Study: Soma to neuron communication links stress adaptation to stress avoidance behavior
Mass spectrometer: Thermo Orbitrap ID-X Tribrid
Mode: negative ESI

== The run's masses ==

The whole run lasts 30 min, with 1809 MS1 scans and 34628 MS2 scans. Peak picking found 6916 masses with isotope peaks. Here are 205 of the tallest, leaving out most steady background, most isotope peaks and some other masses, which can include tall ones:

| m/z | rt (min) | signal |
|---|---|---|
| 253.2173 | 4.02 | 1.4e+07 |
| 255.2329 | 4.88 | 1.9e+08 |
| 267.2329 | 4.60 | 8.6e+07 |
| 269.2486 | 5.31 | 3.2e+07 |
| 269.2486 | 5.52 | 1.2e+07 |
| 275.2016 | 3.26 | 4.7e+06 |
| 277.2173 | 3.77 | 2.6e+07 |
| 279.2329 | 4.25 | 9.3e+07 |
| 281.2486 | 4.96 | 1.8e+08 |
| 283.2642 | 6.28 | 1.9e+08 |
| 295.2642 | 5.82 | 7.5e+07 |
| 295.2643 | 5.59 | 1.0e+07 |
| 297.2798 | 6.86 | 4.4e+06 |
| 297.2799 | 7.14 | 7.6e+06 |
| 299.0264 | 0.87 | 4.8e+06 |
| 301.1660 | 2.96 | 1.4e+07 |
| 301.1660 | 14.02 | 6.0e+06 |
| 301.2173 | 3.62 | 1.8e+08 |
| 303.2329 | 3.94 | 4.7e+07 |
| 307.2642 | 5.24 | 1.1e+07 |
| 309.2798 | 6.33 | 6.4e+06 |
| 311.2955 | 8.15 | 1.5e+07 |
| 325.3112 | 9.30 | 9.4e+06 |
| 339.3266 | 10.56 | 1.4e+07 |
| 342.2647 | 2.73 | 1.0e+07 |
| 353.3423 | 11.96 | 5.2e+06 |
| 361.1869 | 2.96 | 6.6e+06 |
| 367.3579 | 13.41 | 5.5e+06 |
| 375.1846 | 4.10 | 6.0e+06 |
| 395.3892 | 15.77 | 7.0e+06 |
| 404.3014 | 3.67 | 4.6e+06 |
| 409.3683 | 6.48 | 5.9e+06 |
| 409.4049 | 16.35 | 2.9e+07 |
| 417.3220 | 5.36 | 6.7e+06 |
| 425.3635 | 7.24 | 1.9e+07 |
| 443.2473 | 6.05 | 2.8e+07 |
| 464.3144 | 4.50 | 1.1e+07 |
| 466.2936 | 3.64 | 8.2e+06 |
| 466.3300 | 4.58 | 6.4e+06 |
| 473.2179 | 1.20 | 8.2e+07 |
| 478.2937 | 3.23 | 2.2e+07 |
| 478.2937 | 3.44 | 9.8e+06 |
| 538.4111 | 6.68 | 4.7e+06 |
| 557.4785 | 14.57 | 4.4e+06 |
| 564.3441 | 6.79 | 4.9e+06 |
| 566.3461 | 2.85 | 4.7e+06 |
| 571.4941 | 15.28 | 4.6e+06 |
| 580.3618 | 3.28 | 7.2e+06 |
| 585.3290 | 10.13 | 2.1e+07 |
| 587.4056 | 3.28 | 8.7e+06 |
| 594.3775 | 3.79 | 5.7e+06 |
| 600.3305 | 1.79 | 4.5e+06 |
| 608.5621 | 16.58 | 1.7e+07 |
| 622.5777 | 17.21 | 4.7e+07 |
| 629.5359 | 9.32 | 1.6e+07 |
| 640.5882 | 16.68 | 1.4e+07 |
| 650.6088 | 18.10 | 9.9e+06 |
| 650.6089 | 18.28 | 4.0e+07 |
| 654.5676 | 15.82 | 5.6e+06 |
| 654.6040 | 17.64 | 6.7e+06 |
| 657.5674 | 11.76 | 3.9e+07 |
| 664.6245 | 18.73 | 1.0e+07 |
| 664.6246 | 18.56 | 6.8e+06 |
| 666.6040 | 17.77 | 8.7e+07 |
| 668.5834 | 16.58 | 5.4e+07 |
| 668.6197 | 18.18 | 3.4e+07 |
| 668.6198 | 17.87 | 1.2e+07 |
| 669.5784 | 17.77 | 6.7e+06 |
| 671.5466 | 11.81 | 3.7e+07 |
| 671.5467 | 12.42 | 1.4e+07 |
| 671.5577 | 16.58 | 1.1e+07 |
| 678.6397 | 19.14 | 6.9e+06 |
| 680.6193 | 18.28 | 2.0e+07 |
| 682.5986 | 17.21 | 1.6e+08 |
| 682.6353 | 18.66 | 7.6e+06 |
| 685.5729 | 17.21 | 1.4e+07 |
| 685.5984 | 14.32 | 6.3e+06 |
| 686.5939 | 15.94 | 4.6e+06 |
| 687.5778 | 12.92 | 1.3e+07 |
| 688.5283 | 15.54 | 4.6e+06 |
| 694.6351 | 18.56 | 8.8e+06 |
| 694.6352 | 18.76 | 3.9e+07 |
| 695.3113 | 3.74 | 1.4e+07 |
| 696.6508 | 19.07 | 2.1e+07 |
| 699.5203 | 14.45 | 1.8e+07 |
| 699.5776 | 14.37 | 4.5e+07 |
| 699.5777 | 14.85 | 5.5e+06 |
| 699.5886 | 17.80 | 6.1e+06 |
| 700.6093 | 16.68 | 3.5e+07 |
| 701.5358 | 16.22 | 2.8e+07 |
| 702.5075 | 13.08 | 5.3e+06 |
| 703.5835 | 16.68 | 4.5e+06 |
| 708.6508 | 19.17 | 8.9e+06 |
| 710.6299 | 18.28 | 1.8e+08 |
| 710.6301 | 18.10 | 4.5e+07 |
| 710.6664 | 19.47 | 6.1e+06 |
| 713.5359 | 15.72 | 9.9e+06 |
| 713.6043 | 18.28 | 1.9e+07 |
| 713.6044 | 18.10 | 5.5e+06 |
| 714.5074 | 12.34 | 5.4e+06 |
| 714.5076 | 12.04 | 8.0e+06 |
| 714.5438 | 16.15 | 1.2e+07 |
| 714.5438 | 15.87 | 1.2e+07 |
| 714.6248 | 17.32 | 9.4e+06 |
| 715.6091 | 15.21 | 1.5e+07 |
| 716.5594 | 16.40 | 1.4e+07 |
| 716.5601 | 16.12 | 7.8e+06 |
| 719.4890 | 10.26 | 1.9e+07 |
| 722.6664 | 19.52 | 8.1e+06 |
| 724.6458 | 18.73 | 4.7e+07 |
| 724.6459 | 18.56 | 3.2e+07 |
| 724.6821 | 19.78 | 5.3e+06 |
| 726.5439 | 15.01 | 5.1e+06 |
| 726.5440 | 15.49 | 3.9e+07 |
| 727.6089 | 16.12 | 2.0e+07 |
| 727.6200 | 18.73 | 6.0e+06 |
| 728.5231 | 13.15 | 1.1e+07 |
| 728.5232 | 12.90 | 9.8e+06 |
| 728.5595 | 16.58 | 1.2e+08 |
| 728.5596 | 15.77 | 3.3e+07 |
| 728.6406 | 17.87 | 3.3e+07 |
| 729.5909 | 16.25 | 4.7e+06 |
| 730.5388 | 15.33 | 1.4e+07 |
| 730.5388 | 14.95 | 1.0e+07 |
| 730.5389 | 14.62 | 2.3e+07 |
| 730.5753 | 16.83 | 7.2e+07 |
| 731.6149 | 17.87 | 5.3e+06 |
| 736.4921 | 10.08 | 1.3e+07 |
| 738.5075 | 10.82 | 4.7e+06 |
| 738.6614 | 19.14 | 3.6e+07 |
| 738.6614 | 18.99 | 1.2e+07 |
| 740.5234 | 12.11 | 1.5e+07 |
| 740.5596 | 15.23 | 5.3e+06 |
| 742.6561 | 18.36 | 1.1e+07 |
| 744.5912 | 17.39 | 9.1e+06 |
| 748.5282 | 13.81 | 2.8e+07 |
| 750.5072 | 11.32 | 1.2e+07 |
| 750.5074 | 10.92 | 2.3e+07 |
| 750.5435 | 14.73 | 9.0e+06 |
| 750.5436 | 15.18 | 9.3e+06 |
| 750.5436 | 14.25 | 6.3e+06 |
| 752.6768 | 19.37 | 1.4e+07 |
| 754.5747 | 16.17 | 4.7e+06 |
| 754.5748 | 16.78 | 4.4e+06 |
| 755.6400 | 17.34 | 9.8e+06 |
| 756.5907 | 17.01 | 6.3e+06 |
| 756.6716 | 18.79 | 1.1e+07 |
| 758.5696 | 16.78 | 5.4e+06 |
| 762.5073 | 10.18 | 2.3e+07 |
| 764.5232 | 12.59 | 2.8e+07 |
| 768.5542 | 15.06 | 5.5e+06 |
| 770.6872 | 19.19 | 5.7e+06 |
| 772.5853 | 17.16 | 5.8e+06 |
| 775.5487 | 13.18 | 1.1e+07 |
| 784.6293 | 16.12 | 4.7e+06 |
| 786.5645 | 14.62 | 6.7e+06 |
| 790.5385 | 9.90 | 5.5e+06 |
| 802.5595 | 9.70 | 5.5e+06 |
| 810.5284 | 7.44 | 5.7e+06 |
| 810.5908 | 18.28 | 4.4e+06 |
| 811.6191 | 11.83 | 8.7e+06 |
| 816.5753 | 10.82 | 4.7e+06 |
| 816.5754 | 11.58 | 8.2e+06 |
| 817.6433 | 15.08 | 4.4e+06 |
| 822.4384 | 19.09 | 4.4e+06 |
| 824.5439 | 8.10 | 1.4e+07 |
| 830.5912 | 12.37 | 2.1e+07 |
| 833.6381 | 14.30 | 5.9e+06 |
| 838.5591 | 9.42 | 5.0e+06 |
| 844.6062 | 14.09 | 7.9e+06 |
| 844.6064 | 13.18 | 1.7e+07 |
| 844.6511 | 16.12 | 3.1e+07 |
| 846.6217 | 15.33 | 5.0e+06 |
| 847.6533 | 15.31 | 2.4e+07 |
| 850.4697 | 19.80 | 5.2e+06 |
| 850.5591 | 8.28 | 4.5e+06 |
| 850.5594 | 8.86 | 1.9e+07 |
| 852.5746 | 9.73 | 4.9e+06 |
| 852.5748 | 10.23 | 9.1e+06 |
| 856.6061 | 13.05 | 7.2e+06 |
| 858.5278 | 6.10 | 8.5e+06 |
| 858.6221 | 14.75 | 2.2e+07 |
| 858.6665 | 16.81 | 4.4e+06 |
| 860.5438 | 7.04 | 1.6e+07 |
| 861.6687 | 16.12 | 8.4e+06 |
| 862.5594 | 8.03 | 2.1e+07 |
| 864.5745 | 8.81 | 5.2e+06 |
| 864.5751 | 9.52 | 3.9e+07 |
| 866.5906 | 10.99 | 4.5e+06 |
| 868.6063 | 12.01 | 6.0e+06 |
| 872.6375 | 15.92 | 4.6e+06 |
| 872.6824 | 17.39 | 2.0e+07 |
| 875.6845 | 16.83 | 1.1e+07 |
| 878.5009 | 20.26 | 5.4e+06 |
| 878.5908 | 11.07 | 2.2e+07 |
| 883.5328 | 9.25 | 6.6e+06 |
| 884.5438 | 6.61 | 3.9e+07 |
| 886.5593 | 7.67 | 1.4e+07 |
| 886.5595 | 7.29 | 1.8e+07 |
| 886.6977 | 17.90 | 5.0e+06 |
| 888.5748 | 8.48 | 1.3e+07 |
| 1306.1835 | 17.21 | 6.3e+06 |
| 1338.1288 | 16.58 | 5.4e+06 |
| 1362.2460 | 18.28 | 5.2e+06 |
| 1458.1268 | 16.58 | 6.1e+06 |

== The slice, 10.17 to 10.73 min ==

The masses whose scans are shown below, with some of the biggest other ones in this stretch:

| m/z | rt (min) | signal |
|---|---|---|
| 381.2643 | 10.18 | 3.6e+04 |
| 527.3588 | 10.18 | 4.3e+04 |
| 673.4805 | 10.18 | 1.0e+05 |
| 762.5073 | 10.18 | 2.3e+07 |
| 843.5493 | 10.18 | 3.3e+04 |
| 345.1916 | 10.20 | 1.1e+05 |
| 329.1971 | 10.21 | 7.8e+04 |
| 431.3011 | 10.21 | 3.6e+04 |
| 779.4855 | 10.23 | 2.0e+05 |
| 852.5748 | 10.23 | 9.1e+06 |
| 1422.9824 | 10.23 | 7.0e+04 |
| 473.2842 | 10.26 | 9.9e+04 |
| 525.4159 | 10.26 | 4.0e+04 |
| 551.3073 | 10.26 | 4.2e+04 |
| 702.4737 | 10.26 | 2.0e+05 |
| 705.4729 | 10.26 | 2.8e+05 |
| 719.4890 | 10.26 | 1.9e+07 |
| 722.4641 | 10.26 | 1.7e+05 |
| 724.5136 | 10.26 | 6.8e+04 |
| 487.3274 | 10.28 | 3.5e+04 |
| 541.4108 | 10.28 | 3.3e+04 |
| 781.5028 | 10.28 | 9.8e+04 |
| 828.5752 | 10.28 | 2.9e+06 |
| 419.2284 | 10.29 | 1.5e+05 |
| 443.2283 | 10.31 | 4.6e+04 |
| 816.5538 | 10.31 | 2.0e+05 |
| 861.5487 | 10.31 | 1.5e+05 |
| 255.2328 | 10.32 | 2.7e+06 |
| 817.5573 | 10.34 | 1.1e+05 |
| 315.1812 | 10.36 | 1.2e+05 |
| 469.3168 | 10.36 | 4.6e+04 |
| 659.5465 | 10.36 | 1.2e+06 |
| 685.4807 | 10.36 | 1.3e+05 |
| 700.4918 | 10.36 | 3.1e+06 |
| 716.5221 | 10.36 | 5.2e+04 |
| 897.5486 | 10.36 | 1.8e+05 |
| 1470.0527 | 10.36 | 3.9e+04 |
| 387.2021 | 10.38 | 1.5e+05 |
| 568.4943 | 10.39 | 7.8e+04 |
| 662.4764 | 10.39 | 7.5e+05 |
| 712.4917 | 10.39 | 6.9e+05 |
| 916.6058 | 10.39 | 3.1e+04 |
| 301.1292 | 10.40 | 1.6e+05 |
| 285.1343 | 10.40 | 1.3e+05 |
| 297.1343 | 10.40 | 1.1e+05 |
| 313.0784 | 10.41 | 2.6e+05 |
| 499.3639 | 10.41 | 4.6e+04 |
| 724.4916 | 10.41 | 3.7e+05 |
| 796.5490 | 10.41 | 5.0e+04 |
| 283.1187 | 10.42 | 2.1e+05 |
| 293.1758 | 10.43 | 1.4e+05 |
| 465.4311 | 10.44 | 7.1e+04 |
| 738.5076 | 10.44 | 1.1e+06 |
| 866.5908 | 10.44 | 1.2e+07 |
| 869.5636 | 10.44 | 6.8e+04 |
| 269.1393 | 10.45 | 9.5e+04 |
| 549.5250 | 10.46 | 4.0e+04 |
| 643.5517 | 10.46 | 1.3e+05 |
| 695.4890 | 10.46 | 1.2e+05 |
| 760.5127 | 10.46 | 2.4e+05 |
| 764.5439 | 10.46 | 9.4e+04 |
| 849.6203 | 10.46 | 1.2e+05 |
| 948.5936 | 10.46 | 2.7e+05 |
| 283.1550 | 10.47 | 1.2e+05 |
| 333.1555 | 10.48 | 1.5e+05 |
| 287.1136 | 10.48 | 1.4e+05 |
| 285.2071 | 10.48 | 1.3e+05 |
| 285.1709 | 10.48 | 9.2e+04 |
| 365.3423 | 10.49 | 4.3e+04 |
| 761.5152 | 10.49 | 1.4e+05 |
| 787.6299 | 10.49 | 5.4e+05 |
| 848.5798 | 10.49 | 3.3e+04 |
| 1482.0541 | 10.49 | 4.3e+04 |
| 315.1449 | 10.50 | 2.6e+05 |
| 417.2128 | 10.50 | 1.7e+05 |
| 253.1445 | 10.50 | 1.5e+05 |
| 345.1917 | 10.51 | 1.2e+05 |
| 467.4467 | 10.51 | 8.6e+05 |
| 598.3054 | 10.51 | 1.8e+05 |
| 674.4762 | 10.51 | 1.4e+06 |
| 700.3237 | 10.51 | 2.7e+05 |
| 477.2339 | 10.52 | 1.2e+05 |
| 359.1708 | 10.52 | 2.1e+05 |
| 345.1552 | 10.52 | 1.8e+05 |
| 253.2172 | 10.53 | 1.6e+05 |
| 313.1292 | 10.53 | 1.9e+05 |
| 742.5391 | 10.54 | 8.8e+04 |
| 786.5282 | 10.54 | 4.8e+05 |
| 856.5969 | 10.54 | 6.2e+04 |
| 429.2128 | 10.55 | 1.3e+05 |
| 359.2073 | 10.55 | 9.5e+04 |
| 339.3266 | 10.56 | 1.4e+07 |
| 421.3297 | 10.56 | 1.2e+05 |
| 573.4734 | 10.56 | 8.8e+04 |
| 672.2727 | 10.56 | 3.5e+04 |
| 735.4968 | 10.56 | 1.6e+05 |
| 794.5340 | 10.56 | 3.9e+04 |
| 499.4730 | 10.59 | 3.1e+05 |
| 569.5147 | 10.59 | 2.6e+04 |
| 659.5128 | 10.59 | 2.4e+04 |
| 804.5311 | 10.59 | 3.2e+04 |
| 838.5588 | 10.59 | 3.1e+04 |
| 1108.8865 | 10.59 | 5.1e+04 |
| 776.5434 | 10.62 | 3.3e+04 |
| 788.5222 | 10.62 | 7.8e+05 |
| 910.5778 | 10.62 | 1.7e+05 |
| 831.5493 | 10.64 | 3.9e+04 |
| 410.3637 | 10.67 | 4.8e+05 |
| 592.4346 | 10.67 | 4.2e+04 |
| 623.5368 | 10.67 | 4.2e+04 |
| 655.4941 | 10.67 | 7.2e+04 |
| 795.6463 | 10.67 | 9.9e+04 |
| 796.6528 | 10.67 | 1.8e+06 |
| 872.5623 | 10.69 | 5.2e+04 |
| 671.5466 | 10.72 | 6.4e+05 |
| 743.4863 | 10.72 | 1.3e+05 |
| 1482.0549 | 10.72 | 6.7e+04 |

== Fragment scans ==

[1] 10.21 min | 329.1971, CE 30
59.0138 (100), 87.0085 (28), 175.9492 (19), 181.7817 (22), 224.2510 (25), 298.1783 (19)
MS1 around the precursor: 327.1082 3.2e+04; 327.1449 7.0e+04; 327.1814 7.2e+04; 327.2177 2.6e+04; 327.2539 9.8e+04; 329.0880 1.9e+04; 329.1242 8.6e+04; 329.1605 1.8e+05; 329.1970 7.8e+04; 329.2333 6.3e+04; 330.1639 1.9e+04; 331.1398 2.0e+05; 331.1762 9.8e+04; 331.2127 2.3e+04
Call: The ion is C17H29O6-. A better scan would help confirm this. Confidence 0.94. The spectrum may be mixed.
Assigned peaks:
298.1783: C16H26O5-•
87.0085: C3H3O3-
59.0138: C2H3O2-

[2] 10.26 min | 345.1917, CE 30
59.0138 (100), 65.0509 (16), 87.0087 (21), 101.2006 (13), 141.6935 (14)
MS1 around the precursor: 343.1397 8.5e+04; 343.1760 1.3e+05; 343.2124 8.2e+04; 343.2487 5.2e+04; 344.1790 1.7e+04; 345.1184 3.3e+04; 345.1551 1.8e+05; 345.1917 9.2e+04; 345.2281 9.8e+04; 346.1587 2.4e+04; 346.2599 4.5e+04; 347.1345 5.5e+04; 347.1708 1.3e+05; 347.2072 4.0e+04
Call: Best ion formula, uncertain: C17H29O7-. Confidence 0.88. The spectrum may be mixed.
Assigned peaks:
87.0087: C3H3O3-
59.0138: C2H3O2-

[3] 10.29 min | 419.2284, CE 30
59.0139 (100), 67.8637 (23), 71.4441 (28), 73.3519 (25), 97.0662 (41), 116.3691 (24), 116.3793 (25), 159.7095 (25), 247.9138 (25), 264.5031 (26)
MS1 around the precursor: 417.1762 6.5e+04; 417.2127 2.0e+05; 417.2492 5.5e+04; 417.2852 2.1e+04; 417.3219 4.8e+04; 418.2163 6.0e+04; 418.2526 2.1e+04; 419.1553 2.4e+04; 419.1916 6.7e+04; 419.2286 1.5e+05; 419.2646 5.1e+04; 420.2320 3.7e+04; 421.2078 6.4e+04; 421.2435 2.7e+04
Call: Best ion formula, uncertain: C20H35O9-. Some main peaks are unassigned, so the spectrum may be mixed.

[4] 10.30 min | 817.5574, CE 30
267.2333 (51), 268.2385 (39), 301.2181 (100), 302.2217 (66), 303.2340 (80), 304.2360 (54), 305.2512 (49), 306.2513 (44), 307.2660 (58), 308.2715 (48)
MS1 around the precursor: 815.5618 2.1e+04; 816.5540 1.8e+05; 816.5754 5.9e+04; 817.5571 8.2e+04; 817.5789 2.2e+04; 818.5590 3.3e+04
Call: The ion is C47H79NO8P-. What was isolated is the M+1 isotope of that ion.

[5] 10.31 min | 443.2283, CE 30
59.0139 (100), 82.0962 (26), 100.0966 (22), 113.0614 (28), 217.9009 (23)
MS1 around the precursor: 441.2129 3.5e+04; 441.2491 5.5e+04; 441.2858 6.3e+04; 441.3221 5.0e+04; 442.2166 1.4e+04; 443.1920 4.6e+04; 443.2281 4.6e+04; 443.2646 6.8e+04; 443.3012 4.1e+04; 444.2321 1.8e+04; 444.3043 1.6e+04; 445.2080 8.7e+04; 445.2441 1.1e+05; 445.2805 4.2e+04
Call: Best ion formula, uncertain: C22H35O9-. This ion alone may not settle the call. Confidence 0.89. The spectrum may be mixed.
Assigned peaks:
113.0614: C6H9O2-
59.0139: C2H3O2-

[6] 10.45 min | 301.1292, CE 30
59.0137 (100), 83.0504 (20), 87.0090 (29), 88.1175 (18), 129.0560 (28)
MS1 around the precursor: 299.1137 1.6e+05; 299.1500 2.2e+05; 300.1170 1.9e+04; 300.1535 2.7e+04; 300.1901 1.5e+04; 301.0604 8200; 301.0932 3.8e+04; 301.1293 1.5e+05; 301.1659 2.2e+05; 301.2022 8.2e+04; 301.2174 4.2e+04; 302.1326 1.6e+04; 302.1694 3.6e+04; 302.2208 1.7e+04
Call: Best ion formula, uncertain: C14H21O7-. Confidence 0.85. The spectrum may be mixed.
Assigned peaks:
129.0560: C6H9O3- (C8H12O4 lost)
87.0090: C3H3O3-
83.0504: C5H7O-
59.0137: C2H3O2-

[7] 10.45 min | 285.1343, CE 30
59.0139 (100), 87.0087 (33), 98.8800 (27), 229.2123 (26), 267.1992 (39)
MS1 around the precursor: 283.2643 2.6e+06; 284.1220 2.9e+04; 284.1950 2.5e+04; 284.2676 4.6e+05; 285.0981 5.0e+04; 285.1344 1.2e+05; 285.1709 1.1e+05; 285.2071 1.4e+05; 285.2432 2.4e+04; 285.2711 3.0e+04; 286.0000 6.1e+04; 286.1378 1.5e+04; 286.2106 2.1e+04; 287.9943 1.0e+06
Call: Best ion formula, uncertain: C14H21O6-. Confidence 0.90. The spectrum may be mixed.
Assigned peaks:
87.0087: C3H3O3- (C11H18O3 lost)
59.0139: C2H3O2-

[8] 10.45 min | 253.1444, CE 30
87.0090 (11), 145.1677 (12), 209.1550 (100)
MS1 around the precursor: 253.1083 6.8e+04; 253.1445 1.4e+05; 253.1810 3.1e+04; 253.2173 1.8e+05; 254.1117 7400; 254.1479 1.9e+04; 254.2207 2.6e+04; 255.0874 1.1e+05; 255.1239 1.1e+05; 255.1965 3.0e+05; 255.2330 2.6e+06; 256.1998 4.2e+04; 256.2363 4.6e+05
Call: C14H21O4-; most likely C14H22O4 as [M-H]-. No structure assigned. Confidence 0.81. The spectrum may be mixed.
Ranked candidates for C14H22O4 [M-H]-:
C=C1C(=O)OC(CCCCCCCC)C1C(=O)O 26%
4-methyl-2-octyl-5-oxo-2H-furan-3-carboxylic acid, CCCCCCCCC1OC(=O)C(C)=C1C(=O)O 4%
not listed 70%
Assigned peaks:
209.1550: C13H21O2- (CO2 lost)
87.0090: C3H3O3- (C11H18O lost)

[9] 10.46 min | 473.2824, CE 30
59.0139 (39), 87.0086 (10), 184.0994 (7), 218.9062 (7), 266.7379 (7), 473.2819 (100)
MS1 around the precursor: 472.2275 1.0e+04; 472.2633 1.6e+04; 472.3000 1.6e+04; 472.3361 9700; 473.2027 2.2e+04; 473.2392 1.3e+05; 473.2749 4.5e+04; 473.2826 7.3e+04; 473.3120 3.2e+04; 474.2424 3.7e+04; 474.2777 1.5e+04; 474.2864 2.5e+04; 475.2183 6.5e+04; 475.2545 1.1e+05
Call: Not annotated. The spectrum may be mixed.

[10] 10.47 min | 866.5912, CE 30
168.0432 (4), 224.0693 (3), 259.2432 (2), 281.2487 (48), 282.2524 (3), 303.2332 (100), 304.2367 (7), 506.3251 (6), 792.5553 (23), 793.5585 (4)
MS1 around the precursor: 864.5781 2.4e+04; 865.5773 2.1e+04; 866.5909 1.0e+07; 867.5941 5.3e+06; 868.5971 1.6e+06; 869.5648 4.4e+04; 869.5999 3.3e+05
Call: The fragments point to phosphatidylcholine: PC 18:1_20:4, C46H82NO8P, [M+CH3COO]-. Chain lengths come from the fragments; sn-positions and double-bond positions are open.
Assigned peaks:
792.5553: C45H79NO8P- (C3H6O2 lost)
506.3251: C25H49NO7P-
303.2332: C20H31O2-
281.2487: C18H33O2-

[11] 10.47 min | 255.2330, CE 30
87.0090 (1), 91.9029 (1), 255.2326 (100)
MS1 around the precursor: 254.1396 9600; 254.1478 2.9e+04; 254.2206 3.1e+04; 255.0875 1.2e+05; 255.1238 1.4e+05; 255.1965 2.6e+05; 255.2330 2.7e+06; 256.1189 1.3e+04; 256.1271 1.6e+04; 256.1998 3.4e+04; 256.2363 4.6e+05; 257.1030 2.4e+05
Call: Best ion formula, uncertain: C16H31O2-. A better scan would help confirm this.

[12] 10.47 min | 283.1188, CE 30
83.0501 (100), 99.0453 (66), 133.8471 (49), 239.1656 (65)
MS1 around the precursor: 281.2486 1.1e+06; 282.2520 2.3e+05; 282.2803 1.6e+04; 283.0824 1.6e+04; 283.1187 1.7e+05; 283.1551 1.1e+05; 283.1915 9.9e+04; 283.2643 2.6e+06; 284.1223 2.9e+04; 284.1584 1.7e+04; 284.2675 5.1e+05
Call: Best ion formula, uncertain: C14H19O6-. A better scan would help confirm this. Confidence 0.86. The spectrum may be mixed.
Assigned peaks:
99.0453: C5H7O2- (C9H12O4 lost)
83.0501: C5H7O-

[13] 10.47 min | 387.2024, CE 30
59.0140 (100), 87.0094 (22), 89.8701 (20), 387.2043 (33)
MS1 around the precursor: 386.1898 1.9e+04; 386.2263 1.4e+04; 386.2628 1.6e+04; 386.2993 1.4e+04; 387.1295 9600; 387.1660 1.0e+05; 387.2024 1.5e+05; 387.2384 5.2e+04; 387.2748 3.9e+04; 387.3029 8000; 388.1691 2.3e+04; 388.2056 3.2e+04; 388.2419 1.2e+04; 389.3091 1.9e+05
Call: Best ion formula, uncertain: C19H31O8-. Confidence 0.57. The spectrum may be mixed.
Assigned peaks:
387.2043: C19H31O8- precursor
87.0094: C3H3O3-
59.0140: C2H3O2-

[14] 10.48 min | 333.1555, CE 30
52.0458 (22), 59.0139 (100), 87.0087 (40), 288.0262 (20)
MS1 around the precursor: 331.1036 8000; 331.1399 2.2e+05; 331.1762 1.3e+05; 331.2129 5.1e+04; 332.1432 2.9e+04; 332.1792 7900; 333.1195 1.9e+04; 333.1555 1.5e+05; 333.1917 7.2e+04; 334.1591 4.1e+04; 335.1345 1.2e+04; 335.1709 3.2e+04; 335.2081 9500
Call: Best ion formula, uncertain: C15H25O8-. Confidence 0.90.
Assigned peaks:
87.0087: C3H3O3-
59.0139: C2H3O2-

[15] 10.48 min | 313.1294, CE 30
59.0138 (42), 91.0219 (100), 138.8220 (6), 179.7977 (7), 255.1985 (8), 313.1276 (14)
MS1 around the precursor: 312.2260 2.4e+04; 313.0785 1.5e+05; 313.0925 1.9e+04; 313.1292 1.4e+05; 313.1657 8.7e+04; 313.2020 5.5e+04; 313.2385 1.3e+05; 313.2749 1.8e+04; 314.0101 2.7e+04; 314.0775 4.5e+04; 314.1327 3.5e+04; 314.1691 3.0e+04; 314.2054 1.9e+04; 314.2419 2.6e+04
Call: Best ion formula, uncertain: C15H21O7-. This ion alone may not settle the call. The spectrum may be mixed.

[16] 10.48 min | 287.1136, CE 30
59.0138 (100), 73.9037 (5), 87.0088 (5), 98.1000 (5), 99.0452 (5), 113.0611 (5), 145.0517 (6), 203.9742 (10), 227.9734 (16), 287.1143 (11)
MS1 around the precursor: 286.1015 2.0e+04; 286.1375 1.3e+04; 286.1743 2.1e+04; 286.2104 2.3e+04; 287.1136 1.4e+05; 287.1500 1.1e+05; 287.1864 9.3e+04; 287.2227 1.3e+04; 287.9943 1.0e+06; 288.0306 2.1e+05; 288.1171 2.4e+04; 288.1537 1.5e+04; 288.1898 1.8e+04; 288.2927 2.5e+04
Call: Best ion formula, uncertain: C13H19O7-. Confidence 0.56. The spectrum may be mixed.
Assigned peaks:
287.1143: C13H19O7- precursor
113.0611: C6H9O2- (C7H10O5 lost)
99.0452: C5H7O2- (C8H12O5 lost)
87.0088: C3H3O3-
59.0138: C2H3O2-

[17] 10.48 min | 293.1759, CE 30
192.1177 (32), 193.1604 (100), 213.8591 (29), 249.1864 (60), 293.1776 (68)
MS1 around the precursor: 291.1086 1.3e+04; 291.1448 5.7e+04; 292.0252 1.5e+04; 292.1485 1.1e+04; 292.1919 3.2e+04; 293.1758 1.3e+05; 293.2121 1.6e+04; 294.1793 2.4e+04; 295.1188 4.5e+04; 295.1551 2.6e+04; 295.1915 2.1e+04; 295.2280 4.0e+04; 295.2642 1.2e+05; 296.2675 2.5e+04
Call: C17H25O4-; most likely C17H26O4 as [M-H]-. No structure assigned. Confidence 0.73.
Assigned peaks:
293.1776: C17H25O4- precursor
249.1864: C16H25O2- (CO2 lost)
193.1604: C13H21O- (C4H4O3 lost)

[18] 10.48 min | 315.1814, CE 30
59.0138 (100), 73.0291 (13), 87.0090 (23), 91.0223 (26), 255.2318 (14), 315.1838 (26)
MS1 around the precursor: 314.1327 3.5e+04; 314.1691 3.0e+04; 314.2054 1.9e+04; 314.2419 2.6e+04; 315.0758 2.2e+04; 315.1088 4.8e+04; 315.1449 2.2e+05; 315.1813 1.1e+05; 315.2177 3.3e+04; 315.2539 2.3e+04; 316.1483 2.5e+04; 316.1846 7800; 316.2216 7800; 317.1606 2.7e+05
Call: Best ion formula, uncertain: C16H27O6-. Confidence 0.66. The spectrum may be mixed.
Assigned peaks:
315.1838: C16H27O6- precursor
87.0090: C3H3O3-
73.0291: C3H5O2-
59.0138: C2H3O2-

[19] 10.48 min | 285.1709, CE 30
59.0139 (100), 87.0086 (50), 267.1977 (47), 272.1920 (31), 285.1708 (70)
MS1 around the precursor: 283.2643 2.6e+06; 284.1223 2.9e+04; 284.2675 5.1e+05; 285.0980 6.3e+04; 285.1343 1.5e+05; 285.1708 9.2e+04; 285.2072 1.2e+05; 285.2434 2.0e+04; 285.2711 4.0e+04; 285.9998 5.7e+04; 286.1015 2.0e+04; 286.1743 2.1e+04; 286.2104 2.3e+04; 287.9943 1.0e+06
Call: Best ion formula, uncertain: C15H25O5-. Confidence 0.62. The spectrum may be mixed.
Assigned peaks:
285.1708: C15H25O5- precursor
87.0086: C3H3O3- (C12H22O2 lost)
59.0139: C2H3O2-

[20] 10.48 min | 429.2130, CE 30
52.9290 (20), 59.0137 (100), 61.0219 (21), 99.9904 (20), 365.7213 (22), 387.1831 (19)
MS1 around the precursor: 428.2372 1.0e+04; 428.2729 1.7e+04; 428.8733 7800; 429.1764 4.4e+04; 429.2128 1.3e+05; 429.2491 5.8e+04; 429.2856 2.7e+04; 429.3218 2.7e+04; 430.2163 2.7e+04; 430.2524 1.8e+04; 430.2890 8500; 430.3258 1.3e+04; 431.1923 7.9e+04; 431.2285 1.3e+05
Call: Best ion formula, uncertain: C21H33O9-. A better scan would help confirm this. Some main peaks are unassigned, so the spectrum may be mixed. The spectrum may be mixed.

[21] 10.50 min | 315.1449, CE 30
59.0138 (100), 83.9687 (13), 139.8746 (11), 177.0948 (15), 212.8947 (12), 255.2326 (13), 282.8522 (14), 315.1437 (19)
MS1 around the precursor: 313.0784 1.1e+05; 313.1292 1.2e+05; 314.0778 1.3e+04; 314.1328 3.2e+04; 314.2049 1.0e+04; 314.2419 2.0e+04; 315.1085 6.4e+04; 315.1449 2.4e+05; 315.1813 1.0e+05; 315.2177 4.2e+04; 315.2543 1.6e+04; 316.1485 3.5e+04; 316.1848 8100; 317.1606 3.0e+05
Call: The ion is C15H23O7-. A better scan would help confirm this. Confidence 0.93.
Assigned peaks:
315.1437: C15H23O7- precursor
59.0138: C2H3O2-

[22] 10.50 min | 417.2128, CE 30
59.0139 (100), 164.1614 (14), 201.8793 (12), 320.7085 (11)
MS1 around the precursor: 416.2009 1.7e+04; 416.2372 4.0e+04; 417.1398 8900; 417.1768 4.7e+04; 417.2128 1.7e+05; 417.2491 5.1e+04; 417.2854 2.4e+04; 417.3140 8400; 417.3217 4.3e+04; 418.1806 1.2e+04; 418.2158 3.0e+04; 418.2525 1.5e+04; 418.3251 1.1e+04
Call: Best ion formula, uncertain: C20H33O9-. Confidence 0.54. The spectrum may be mixed.
Assigned peaks:
59.0139: C2H3O2-

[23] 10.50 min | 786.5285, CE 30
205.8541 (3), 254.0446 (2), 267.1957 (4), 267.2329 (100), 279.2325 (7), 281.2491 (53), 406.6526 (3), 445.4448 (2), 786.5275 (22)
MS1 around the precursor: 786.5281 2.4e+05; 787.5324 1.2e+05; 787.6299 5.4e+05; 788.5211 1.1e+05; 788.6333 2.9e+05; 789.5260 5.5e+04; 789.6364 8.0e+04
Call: Best ion formula, uncertain: C42H77NO10P-. Confidence 0.62.
Assigned peaks:
786.5275: C42H77NO10P- precursor
281.2491: C18H33O2-
279.2325: C18H31O2-
267.2329: C17H31O2-
267.1957: C16H27O3-

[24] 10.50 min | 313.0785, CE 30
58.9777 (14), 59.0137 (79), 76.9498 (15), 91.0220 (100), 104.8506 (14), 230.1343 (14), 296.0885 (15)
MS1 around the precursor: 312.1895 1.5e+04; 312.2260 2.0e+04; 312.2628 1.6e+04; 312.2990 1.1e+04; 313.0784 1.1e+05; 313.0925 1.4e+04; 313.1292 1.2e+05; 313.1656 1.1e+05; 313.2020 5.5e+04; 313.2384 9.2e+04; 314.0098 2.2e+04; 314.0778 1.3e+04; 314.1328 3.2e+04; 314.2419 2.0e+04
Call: Candidate ion formulas, none certain: C11H21O6S2-, score 0.09. The spectrum may be mixed.

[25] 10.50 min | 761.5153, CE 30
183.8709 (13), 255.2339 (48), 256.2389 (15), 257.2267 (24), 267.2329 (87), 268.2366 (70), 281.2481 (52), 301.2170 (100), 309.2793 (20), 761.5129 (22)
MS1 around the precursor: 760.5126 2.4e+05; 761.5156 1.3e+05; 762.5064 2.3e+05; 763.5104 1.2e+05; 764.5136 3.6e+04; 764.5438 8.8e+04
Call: Best ion formula, uncertain: C40H75NO10P-. What was isolated is the M+1 isotope of that ion. Confidence 0.89.

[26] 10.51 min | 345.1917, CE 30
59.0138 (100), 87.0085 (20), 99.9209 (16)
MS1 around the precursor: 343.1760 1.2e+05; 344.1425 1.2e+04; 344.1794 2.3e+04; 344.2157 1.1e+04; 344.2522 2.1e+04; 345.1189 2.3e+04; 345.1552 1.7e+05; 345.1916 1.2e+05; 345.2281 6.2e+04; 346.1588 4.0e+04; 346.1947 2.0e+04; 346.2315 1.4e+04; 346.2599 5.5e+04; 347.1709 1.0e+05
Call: Best ion formula, uncertain: C17H29O7-. Confidence 0.89. The spectrum may be mixed.
Assigned peaks:
87.0085: C3H3O3-
59.0138: C2H3O2-

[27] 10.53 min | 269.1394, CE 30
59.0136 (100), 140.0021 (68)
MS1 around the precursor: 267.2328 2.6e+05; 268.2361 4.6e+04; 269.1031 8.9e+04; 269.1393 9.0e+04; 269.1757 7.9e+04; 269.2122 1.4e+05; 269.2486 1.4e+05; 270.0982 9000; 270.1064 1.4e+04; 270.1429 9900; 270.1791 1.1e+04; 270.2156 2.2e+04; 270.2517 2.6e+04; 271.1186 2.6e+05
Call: The ion is C14H21O5-. A better scan would help confirm this. Confidence 0.95. The spectrum may be mixed.
Assigned peaks:
59.0136: C2H3O2-

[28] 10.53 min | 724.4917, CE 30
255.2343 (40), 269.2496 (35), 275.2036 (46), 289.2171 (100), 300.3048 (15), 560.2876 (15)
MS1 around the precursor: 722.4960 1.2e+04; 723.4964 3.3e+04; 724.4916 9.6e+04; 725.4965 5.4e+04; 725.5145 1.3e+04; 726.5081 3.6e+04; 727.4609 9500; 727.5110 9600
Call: C40H71NO8P-; most likely C40H72NO8P as [M-H]-. No structure assigned. Confidence 0.88. Likely class: Glycerophospholipids.
Assigned peaks:
289.2171: C19H29O2-
269.2496: C17H33O2-

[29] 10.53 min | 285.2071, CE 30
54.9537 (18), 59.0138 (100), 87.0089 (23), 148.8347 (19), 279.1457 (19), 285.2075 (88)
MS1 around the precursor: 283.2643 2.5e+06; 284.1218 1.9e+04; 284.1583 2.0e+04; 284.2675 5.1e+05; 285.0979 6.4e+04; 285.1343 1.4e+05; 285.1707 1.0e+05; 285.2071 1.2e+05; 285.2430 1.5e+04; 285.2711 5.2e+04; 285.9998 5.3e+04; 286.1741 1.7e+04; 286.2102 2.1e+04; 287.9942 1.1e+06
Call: C16H29O4-; most likely C16H30O4 as [M-H]-. No structure assigned. Confidence 0.71. The spectrum may be mixed.
Assigned peaks:
285.2075: C16H29O4- precursor
87.0089: C3H3O3- (C13H26O lost)
59.0138: C2H3O2-

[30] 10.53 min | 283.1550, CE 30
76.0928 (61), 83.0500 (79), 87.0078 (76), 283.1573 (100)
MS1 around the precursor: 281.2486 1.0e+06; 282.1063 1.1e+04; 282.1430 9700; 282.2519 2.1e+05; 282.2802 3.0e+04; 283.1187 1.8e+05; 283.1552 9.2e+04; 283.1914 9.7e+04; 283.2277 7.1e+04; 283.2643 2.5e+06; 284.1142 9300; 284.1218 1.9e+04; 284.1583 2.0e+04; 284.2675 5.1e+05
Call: Best ion formula, uncertain: C15H23O5-. Confidence 0.89. The spectrum may be mixed.
Assigned peaks:
283.1573: C15H23O5- precursor
87.0078: C3H3O3- (C12H20O2 lost)
83.0500: C5H7O-

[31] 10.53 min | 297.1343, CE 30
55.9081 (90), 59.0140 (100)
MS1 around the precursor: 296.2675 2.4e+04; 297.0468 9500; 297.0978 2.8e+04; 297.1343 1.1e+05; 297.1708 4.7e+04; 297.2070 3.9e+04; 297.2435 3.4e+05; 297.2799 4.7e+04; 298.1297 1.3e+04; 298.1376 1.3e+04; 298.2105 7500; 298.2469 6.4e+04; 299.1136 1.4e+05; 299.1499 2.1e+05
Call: Best ion formula, uncertain: C15H21O6-. A better scan would help confirm this. Confidence 0.85. The spectrum may be mixed.
Assigned peaks:
59.0140: C2H3O2-

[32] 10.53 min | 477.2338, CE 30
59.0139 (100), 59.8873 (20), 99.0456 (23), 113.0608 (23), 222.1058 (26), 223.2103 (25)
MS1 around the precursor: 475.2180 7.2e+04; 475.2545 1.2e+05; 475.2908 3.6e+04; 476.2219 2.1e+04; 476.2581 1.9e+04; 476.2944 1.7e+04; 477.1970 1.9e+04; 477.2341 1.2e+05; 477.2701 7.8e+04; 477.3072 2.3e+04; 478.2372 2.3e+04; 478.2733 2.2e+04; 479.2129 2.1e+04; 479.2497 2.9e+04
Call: Best ion formula, uncertain: C22H37O11-. Confidence 0.81. The spectrum may be mixed.
Assigned peaks:
222.1058: C16H14O-•
113.0608: C6H9O2-
99.0456: C5H7O2-
59.0139: C2H3O2-

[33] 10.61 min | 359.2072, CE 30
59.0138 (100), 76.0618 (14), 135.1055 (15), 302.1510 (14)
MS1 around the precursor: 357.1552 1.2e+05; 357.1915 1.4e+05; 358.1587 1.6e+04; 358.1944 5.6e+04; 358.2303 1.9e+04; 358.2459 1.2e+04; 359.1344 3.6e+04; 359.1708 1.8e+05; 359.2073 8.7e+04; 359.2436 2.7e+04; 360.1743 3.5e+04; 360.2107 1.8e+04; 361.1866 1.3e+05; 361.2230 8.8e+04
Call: The ion is C18H31O7-. Confidence 0.93.
Assigned peaks:
59.0138: C2H3O2-

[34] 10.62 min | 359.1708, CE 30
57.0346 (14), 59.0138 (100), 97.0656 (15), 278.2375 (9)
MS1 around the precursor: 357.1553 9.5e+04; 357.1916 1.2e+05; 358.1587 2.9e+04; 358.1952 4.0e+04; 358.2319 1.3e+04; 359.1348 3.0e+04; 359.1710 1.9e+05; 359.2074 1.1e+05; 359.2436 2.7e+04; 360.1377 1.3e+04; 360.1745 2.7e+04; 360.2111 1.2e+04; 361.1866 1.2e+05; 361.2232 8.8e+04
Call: The ion is C17H27O8-. Confidence 0.92.
Assigned peaks:
97.0656: C6H9O-
59.0138: C2H3O2-
57.0346: C3H5O-

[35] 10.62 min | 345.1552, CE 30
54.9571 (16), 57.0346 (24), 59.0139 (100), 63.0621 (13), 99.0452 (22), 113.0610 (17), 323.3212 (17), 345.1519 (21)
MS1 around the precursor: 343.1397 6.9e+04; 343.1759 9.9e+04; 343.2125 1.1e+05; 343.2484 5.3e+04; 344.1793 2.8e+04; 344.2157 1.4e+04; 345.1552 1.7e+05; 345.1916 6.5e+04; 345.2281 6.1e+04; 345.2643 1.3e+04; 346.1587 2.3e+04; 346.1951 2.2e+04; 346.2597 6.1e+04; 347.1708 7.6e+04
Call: The ion is C16H25O8-. Confidence 0.97.
Assigned peaks:
345.1519: C16H25O8- precursor
113.0610: C6H9O2-
99.0452: C5H7O2-
59.0139: C2H3O2-
57.0346: C3H5O-

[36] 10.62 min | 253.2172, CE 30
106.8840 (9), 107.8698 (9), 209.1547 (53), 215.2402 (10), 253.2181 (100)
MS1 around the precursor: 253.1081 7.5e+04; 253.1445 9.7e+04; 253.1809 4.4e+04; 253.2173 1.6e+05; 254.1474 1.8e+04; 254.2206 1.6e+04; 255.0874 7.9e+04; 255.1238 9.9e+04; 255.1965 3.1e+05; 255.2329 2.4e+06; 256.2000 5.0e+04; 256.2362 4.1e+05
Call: The ion is C16H29O2-. May be an in-source fragment. Confidence 1.00.
Assigned peaks:
253.2181: C16H29O2- precursor
209.1547: C13H21O2- (C3H8 lost)

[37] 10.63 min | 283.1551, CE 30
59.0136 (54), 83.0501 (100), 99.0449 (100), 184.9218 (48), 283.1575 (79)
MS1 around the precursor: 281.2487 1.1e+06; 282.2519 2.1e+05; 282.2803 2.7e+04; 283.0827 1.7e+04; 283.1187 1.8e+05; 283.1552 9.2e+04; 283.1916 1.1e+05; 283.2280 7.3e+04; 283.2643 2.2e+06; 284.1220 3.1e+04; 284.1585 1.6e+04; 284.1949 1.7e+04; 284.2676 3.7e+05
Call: The ion is C15H23O5-. Confidence 0.94.
Assigned peaks:
283.1575: C15H23O5- precursor
99.0449: C5H7O2- (C10H16O3 lost)
83.0501: C5H7O-
59.0136: C2H3O2-

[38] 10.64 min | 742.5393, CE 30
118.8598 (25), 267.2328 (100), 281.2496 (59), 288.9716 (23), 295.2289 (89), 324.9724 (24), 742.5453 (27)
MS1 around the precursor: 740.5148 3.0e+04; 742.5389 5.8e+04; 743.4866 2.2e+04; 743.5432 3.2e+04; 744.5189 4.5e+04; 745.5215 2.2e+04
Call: Best ion formula, uncertain: C41H77NO8P-. Confidence 0.55.
Assigned peaks:
742.5453: C41H77NO8P- precursor
295.2289: C18H31O3-
281.2496: C18H33O2-
267.2328: C17H31O2-

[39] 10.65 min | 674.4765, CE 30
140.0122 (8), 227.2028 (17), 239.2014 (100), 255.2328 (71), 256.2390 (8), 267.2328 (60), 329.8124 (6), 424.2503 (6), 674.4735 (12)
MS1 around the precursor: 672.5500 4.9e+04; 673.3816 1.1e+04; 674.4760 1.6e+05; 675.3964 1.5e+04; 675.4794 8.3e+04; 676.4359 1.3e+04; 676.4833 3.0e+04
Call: The fragments point to phosphatidylethanolamine: PE 15:1_16:0, C36H70NO8P, [M-H]-. Chain lengths come from the fragments; sn-positions and double-bond positions are open.
Assigned peaks:
674.4735: C36H69NO8P- precursor
267.2328: C17H31O2-
255.2328: C16H31O2-
239.2014: C15H27O2-
140.0122: C2H7NO4P-

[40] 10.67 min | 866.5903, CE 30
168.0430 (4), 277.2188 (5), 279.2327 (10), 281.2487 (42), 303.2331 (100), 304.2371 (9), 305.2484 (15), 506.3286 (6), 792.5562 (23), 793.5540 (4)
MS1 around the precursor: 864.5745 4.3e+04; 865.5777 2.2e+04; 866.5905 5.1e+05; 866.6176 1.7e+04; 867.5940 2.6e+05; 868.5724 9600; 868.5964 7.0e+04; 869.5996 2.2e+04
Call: Level 3: PC 18:1_20:4 | C46H82NO8P | [M+CH3COO]-.
Assigned peaks:
792.5562: C45H79NO8P- (C3H6O2 lost)
305.2484: C20H33O2-
303.2331: C20H31O2-
281.2487: C18H33O2-
279.2327: C18H31O2-

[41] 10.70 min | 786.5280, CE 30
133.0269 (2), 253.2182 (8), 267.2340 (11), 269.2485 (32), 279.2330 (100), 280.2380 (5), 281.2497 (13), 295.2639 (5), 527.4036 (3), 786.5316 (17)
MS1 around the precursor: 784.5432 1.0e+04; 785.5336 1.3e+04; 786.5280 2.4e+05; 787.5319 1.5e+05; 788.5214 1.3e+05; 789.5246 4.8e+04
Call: Best ion formula, uncertain: C42H77NO10P-. Confidence 0.61.
Assigned peaks:
786.5316: C42H77NO10P- precursor
295.2639: C19H35O2-
279.2330: C18H31O2-
269.2485: C17H33O2-
253.2182: C16H29O2-

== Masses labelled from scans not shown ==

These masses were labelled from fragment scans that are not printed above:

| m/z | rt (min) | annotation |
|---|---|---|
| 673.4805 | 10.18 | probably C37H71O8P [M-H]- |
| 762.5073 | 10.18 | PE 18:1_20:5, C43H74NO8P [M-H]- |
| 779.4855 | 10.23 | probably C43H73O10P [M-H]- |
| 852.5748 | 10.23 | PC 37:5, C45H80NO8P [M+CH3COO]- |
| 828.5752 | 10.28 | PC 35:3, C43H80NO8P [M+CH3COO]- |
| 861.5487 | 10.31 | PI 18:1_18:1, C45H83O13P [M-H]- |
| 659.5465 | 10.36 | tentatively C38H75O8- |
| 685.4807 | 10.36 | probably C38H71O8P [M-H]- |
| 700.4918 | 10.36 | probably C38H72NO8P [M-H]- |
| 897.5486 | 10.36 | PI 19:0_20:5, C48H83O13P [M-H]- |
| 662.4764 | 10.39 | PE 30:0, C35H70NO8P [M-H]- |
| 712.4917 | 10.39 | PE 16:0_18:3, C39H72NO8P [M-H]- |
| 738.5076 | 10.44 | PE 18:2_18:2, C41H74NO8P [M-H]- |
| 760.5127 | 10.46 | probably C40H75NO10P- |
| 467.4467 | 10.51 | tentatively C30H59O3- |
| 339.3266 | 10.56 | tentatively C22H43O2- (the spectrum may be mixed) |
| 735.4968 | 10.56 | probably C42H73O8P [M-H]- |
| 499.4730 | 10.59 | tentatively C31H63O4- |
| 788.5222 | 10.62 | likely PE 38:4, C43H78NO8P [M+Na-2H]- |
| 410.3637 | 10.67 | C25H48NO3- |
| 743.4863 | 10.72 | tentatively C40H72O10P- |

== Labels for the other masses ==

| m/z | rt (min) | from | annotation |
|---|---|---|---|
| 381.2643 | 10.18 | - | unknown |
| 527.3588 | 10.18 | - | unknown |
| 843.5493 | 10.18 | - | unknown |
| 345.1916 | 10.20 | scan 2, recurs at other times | tentatively C17H29O7- (the spectrum may be mixed) (perhaps background, or a peak's tail) |
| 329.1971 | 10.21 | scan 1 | probably C17H29O6- (the spectrum may be mixed) |
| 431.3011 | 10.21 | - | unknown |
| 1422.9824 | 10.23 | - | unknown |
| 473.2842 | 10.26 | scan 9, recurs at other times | unknown (perhaps background, or a peak's tail) |
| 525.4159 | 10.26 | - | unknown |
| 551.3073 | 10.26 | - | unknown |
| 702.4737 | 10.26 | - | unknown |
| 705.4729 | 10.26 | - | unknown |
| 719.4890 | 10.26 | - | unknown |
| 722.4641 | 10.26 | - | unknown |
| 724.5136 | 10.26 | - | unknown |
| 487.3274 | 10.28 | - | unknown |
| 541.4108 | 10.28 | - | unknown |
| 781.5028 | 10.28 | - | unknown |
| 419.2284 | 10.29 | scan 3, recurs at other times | tentatively C20H35O9- (the spectrum may be mixed) (perhaps background, or a peak's tail) |
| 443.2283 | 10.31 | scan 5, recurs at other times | tentatively C22H35O9- (the spectrum may be mixed) (perhaps background, or a peak's tail) |
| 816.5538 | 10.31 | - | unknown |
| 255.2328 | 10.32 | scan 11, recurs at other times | tentatively C16H31O2- (perhaps background, or a peak's tail) |
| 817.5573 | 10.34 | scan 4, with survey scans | probably an isotope peak of 816.5538 |
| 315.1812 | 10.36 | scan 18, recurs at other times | tentatively C16H27O6- (the spectrum may be mixed) (perhaps background, or a peak's tail) |
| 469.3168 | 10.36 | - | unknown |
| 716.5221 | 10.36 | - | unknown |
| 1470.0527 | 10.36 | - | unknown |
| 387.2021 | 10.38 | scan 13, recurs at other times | tentatively C19H31O8- (the spectrum may be mixed) (perhaps background, or a peak's tail) |
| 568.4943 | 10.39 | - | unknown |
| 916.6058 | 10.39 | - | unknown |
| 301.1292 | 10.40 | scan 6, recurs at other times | tentatively C14H21O7- (the spectrum may be mixed) (perhaps background, or a peak's tail) |
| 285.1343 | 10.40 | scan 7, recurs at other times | tentatively C14H21O6- (the spectrum may be mixed) (perhaps background, or a peak's tail) |
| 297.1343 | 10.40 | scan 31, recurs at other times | tentatively C15H21O6- (the spectrum may be mixed) (perhaps background, or a peak's tail) |
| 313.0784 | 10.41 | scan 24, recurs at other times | unknown (perhaps background, or a peak's tail) |
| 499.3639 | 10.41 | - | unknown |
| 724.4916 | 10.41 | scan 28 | probably C40H72NO8P [M-H]- |
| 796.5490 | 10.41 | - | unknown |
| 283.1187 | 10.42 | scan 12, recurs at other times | tentatively C14H19O6- (the spectrum may be mixed) (perhaps background, or a peak's tail) |
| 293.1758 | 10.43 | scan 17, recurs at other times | probably C17H26O4 [M-H]- (perhaps background, or a peak's tail) |
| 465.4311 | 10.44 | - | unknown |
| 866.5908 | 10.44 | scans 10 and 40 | PC 18:1_20:4, C46H82NO8P [M+CH3COO]- |
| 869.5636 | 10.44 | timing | probably [M+NO3]- of the molecule that gives 866.5908 (PC 18:1_20:4) |
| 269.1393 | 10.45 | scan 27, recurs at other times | probably C14H21O5- (the spectrum may be mixed) (perhaps background, or a peak's tail) |
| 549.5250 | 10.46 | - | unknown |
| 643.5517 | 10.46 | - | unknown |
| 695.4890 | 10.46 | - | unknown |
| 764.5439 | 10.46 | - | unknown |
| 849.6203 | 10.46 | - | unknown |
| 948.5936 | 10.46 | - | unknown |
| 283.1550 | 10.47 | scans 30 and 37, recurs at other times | tentatively C15H23O5- (the spectrum may be mixed) (perhaps background, or a peak's tail) |
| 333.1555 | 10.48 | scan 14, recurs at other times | tentatively C15H25O8- (perhaps background, or a peak's tail) |
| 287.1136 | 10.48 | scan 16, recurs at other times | tentatively C13H19O7- (the spectrum may be mixed) (perhaps background, or a peak's tail) |
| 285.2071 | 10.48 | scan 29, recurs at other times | probably C16H30O4 [M-H]- (the spectrum may be mixed) (perhaps background, or a peak's tail) |
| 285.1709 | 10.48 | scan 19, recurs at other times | tentatively C15H25O5- (the spectrum may be mixed) (perhaps background, or a peak's tail) |
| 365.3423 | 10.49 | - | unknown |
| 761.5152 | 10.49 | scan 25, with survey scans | probably an isotope peak of 760.5127 |
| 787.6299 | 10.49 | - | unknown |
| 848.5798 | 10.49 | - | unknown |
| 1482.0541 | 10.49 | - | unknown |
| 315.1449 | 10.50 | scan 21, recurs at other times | probably C15H23O7- (perhaps background, or a peak's tail) |
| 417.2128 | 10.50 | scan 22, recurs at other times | tentatively C20H33O9- (the spectrum may be mixed) (perhaps background, or a peak's tail) |
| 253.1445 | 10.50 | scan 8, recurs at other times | probably C14H22O4 [M-H]- (the spectrum may be mixed) (perhaps background, or a peak's tail) |
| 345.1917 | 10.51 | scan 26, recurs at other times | tentatively C17H29O7- (the spectrum may be mixed) (perhaps background, or a peak's tail) |
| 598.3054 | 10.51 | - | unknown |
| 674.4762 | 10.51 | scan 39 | PE 15:1_16:0, C36H70NO8P [M-H]- |
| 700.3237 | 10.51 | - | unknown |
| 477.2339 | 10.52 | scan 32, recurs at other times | tentatively C22H37O11- (the spectrum may be mixed) (perhaps background, or a peak's tail) |
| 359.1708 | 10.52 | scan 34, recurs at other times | C17H27O8- (perhaps background, or a peak's tail) |
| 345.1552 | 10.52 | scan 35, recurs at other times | C16H25O8- (perhaps background, or a peak's tail) |
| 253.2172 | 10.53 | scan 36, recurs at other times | C16H29O2- (perhaps background, or a peak's tail) |
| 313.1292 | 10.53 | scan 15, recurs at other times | tentatively C15H21O7- (the spectrum may be mixed) (perhaps background, or a peak's tail) |
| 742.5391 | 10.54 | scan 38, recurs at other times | tentatively C41H77NO8P- (perhaps background, or a peak's tail) |
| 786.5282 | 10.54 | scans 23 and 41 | tentatively C42H77NO10P- |
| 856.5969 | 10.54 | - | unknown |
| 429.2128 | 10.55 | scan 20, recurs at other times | tentatively C21H33O9- (the spectrum may be mixed) (perhaps background, or a peak's tail) |
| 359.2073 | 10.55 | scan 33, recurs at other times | C18H31O7- (perhaps background, or a peak's tail) |
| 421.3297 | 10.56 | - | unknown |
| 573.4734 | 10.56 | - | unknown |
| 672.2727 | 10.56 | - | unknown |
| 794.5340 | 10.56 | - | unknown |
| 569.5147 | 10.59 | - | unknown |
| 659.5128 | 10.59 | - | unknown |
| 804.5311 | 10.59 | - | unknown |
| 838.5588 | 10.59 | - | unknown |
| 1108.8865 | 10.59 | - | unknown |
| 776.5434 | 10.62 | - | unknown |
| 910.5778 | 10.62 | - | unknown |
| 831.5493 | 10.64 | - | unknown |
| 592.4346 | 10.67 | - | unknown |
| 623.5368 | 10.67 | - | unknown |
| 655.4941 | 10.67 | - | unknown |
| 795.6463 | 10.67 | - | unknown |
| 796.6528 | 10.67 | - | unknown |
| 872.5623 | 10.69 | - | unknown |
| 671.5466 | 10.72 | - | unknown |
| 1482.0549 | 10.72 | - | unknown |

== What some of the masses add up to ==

- At 10.44 min, 2 masses probably come from one molecule, PC 18:1_20:4 (C46H82NO8P): 866.5908 [M+CH3COO]- and 869.5636 [M+NO3]-.